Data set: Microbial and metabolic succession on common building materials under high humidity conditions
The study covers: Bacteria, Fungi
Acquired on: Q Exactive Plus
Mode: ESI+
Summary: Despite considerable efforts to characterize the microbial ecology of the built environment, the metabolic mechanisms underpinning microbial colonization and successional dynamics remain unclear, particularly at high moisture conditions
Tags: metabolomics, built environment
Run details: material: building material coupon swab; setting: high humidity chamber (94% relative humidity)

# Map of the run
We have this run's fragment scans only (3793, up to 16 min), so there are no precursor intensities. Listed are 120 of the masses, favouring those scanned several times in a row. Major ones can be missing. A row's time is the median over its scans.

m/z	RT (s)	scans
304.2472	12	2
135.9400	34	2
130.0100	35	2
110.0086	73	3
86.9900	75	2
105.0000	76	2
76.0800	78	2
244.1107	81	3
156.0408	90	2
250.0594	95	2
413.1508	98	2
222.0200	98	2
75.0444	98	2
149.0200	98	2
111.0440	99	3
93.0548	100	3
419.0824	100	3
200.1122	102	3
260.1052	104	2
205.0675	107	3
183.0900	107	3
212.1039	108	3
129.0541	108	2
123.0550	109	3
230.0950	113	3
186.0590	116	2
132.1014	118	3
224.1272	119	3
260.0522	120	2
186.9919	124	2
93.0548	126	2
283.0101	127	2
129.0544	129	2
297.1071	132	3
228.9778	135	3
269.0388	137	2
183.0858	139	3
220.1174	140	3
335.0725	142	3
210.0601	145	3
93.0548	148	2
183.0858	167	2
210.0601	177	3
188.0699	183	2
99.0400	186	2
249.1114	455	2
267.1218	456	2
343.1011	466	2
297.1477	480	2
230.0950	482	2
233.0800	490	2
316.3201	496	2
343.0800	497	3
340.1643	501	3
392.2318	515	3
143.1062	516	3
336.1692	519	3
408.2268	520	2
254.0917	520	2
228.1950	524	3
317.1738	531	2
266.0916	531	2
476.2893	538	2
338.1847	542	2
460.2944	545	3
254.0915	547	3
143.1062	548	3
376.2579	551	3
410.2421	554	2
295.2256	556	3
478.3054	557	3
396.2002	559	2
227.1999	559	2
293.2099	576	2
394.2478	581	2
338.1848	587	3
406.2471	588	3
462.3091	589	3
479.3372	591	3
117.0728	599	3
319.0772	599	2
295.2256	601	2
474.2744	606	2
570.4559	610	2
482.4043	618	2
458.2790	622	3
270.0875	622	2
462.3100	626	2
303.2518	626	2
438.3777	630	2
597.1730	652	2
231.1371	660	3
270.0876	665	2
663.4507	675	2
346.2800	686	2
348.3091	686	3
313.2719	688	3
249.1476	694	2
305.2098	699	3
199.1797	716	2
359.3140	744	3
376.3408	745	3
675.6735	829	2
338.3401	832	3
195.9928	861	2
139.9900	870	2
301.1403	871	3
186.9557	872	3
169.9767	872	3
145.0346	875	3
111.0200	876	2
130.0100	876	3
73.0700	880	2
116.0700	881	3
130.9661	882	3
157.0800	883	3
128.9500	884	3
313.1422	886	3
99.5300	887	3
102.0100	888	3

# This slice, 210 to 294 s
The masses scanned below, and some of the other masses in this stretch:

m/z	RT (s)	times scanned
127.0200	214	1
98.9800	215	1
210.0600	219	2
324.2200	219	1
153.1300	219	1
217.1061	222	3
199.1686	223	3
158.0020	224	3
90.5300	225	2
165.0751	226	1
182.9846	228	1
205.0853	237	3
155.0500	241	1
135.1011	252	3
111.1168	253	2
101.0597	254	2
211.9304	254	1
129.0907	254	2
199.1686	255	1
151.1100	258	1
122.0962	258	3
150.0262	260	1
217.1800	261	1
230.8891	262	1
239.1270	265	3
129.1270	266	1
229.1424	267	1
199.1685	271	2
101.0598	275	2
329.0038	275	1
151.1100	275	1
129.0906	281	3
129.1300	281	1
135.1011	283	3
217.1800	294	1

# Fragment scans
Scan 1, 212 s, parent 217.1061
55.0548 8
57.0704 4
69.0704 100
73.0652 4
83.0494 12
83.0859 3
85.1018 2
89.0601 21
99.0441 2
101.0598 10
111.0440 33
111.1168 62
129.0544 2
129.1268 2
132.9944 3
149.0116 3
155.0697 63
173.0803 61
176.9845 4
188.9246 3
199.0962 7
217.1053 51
By mass alone: 111.1168 C8H15+, 111.0440 C6H7O2+, 89.0601 C4H9O2+, 83.0494 C5H7O+, 69.0704 C5H9+. Often a marker: 89.0601 (polyethylene glycol unit); isomers are possible. Formula candidates: C10H17O5+, score 0.82. If right, neutral C10H16O5, [M+H]+. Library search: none.

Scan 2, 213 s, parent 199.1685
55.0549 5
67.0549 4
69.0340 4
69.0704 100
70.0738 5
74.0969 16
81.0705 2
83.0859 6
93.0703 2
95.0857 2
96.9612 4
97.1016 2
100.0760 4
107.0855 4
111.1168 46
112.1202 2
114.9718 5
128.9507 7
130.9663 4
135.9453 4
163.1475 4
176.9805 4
Ion C12H23O2+, likely [M+H]+ of C12H22O2; structure open.

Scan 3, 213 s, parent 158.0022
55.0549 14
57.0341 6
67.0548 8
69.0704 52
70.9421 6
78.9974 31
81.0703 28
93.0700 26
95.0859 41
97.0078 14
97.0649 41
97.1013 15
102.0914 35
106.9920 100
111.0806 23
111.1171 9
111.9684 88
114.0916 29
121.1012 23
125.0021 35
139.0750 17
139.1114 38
By mass alone: 57.0341 C3H5O+. No formula scored well. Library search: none.

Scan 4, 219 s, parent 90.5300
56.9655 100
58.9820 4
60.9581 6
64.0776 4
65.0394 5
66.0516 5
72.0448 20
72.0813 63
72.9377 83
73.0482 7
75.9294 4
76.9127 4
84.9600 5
No formula scored well. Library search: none.

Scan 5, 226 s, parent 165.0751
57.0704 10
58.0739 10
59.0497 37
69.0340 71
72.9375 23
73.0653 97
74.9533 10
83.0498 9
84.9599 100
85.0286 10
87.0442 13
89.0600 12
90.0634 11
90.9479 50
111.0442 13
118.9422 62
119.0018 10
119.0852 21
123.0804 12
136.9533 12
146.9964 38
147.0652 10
Mass differences fit H2O to 147.0652, 3 H2O to 111.0442. Ion C6H13O5+, likely [M+H]+ of C6H12O5; structure open. Some main peaks are unassigned, so the spectrum may be mixed.

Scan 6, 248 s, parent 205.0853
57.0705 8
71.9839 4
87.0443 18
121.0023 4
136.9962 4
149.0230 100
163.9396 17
Composition C12H13O3+; not identified further.

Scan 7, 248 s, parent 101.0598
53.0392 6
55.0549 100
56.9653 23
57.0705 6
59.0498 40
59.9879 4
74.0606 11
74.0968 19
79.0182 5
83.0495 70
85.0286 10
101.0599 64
Ion C5H9O2+, likely [M+H]+ of C5H8O2; structure open.
Candidates for C5H8O2 [M+H]+, with the chance of each: 35% Acetylacetone, CC(=O)CC(C)=O; 10% 4-Oxopentanal, CC(=O)CCC=O; 9% Glutaraldehyde, O=CCCCC=O; 46% none of these

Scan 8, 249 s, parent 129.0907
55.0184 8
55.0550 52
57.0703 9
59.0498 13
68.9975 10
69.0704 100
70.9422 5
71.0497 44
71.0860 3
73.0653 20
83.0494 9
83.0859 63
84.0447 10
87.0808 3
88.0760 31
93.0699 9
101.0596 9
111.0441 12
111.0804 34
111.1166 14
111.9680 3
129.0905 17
Ion C7H13O2+, likely [M+H]+ of C7H12O2; structure open.

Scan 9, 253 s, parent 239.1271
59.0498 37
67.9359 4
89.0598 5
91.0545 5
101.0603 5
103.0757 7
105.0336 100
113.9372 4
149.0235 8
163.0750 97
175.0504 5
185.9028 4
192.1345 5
Ion C13H19O4+, likely [M+H]+ of C13H18O4; structure open.
Candidates for C13H18O4 [M+H]+, with the chance of each: 14% 2-[2-(2-methoxyethoxy)ethoxy]-1-phenylethanone, COCCOCCOCC(=O)c1ccccc1; 9% 1-(2-hydroxypropoxy)propan-2-yl benzoate, CC(O)COCC(C)OC(=O)c1ccccc1; 77% none of these

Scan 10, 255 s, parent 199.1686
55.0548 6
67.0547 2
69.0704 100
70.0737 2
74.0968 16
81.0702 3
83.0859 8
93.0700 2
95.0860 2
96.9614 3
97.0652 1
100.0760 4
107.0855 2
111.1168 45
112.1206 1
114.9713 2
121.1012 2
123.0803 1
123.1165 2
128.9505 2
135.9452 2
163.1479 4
Ion C12H23O2+, likely [M+H]+ of C12H22O2; structure open.

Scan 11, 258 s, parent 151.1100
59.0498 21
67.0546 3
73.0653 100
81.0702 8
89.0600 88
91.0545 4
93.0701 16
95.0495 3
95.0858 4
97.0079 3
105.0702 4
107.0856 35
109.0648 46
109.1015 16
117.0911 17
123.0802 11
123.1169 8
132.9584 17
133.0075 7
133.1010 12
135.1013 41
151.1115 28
Composition C10H15O+; not identified further.

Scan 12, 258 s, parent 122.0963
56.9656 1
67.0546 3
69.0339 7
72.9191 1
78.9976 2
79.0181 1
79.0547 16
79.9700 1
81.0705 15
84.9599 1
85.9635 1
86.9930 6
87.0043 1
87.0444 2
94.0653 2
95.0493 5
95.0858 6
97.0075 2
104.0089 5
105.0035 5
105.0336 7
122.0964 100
Composition C8H12N+; not identified further.

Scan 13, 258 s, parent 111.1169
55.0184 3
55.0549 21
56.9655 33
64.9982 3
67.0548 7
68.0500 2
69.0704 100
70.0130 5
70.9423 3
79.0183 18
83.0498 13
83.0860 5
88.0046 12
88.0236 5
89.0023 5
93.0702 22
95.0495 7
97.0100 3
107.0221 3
Composition C8H15+; not identified further.

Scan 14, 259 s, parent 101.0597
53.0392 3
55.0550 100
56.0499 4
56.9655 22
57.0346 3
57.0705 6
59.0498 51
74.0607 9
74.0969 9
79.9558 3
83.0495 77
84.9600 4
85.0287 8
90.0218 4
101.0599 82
Ion C5H9O2+, likely [M+H]+ of C5H8O2; structure open.
Candidates for C5H8O2 [M+H]+, with the chance of each: 35% Acetylacetone, CC(=O)CC(C)=O; 10% 4-Oxopentanal, CC(=O)CCC=O; 9% Glutaraldehyde, O=CCCCC=O; 46% none of these

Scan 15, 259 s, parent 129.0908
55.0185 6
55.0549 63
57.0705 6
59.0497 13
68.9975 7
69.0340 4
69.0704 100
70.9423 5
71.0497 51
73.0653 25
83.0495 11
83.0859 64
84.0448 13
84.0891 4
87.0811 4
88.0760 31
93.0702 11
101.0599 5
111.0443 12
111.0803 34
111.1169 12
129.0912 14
Ion C7H13O2+, likely [M+H]+ of C7H12O2; structure open.

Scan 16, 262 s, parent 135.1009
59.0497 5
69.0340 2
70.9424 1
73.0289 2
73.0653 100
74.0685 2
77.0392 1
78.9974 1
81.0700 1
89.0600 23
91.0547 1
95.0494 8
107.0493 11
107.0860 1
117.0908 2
Composition C6H15O3+; not identified further. Class: Organooxygen compounds.

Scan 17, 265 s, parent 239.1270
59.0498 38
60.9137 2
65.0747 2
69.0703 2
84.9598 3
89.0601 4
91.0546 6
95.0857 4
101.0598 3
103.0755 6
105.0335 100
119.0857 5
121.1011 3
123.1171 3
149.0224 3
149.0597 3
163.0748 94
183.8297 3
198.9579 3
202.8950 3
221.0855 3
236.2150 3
Ion C13H19O4+, likely [M+H]+ of C13H18O4; structure open.
Candidates for C13H18O4 [M+H]+, with the chance of each: 14% 2-[2-(2-methoxyethoxy)ethoxy]-1-phenylethanone, COCCOCCOCC(=O)c1ccccc1; 9% 1-(2-hydroxypropoxy)propan-2-yl benzoate, CC(O)COCC(C)OC(=O)c1ccccc1; 77% none of these

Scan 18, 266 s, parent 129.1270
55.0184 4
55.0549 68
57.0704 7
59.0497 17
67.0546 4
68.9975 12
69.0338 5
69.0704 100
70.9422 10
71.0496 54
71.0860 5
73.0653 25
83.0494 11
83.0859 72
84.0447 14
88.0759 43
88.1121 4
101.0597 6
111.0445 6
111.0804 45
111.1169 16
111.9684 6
Ion C8H17O+, likely [M+H]+ of C8H16O; structure open.
Candidates for C8H16O [M+H]+, with the chance of each: 10% 1-Octen-3-ol, C=CC(O)CCCCC; 3% 3,4-dimethylhexanal, CCC(C)C(C)CC=O; 87% none of these

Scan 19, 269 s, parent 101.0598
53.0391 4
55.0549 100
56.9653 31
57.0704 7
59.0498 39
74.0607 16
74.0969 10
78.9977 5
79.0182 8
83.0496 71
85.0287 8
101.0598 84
Ion C5H9O2+, likely [M+H]+ of C5H8O2; structure open.
Candidates for C5H8O2 [M+H]+, with the chance of each: 35% Acetylacetone, CC(=O)CC(C)=O; 10% 4-Oxopentanal, CC(=O)CCC=O; 9% Glutaraldehyde, O=CCCCC=O; 46% none of these

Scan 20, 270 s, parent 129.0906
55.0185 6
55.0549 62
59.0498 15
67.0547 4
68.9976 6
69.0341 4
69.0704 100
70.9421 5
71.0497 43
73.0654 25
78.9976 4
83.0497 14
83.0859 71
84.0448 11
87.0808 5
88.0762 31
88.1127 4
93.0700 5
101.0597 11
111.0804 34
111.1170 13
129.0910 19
Ion C7H13O2+, likely [M+H]+ of C7H12O2; structure open.

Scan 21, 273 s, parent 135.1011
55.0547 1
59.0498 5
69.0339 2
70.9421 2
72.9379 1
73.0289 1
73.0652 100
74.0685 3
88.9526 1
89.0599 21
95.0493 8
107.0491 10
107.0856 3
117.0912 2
Composition C6H15O3+; not identified further. Class: Organooxygen compounds.

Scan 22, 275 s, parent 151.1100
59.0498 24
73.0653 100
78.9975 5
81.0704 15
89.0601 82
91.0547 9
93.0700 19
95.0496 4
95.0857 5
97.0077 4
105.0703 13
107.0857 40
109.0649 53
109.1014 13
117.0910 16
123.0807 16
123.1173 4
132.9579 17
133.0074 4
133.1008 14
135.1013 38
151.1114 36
Composition C10H15O+; not identified further.

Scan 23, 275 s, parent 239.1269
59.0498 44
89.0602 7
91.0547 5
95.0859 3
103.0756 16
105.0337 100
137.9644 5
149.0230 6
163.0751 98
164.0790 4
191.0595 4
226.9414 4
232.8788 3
Ion C13H19O4+, likely [M+H]+ of C13H18O4; structure open.
Candidates for C13H18O4 [M+H]+, with the chance of each: 14% 2-[2-(2-methoxyethoxy)ethoxy]-1-phenylethanone, COCCOCCOCC(=O)c1ccccc1; 9% 1-(2-hydroxypropoxy)propan-2-yl benzoate, CC(O)COCC(C)OC(=O)c1ccccc1; 77% none of these

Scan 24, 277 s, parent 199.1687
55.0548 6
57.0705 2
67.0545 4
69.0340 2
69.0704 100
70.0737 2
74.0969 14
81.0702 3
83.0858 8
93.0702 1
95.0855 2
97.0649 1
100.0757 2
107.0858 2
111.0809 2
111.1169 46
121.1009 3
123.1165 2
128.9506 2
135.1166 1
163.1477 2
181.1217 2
Ion C12H23O2+, likely [M+H]+ of C12H22O2; structure open.

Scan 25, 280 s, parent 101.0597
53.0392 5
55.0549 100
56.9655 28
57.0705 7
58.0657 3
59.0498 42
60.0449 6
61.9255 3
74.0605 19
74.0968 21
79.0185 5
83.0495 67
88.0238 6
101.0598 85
Composition C5H9O2+; not identified further. May be an in-source fragment.

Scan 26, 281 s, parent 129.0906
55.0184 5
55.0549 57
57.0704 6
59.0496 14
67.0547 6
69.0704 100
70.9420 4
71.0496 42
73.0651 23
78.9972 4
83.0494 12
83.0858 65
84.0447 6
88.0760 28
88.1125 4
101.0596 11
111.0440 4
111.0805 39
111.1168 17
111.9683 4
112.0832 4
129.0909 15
Ion C7H13O2+, likely [M+H]+ of C7H12O2; structure open.

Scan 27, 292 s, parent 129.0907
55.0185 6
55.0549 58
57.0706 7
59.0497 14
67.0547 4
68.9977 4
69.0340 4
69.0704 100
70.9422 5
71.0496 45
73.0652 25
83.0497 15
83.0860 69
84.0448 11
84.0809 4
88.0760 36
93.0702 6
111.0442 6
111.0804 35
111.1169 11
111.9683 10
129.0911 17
Ion C7H13O2+, likely [M+H]+ of C7H12O2; structure open.

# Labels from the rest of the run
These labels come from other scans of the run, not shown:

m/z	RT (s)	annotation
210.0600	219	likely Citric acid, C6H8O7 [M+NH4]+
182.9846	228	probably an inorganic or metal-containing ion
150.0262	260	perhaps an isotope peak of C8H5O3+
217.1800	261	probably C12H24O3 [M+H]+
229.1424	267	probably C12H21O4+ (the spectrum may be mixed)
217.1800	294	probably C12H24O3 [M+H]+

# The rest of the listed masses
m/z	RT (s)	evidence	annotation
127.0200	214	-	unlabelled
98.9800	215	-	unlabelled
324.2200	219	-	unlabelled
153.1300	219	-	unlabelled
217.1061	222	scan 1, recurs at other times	unlabelled (perhaps background, or a peak's tail)
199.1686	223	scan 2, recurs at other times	probably C12H22O2 [M+H]+ (perhaps background, or a peak's tail)
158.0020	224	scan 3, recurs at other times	unlabelled (perhaps background, or a peak's tail)
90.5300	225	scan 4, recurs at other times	unlabelled (perhaps background, or a peak's tail)
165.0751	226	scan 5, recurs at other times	probably C6H12O5 [M+H]+ (the spectrum may be mixed) (perhaps background, or a peak's tail)
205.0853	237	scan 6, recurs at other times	C12H13O3+ (perhaps background, or a peak's tail)
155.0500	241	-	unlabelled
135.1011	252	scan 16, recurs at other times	C6H15O3+ (perhaps background, or a peak's tail)
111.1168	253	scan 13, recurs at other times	C8H15+ (perhaps background, or a peak's tail)
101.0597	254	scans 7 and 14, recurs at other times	probably C5H8O2 [M+H]+ (perhaps background, or a peak's tail)
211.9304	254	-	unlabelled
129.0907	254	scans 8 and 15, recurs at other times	probably C7H12O2 [M+H]+ (perhaps background, or a peak's tail)
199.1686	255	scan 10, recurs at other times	probably C12H22O2 [M+H]+ (perhaps background, or a peak's tail)
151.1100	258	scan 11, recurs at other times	C10H15O+ (perhaps background, or a peak's tail)
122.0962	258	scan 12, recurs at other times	C8H12N+ (perhaps background, or a peak's tail)
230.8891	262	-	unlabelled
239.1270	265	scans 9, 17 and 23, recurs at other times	probably C13H18O4 [M+H]+ (perhaps background, or a peak's tail)
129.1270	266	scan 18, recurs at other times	probably C8H16O [M+H]+ (perhaps background, or a peak's tail)
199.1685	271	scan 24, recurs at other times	probably C12H22O2 [M+H]+ (perhaps background, or a peak's tail)
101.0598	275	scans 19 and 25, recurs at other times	probably C5H8O2 [M+H]+ (perhaps background, or a peak's tail)
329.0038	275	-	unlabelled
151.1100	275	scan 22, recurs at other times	C10H15O+ (perhaps background, or a peak's tail)
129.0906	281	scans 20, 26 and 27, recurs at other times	probably C7H12O2 [M+H]+ (perhaps background, or a peak's tail)
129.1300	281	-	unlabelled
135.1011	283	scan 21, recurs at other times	C6H15O3+ (perhaps background, or a peak's tail)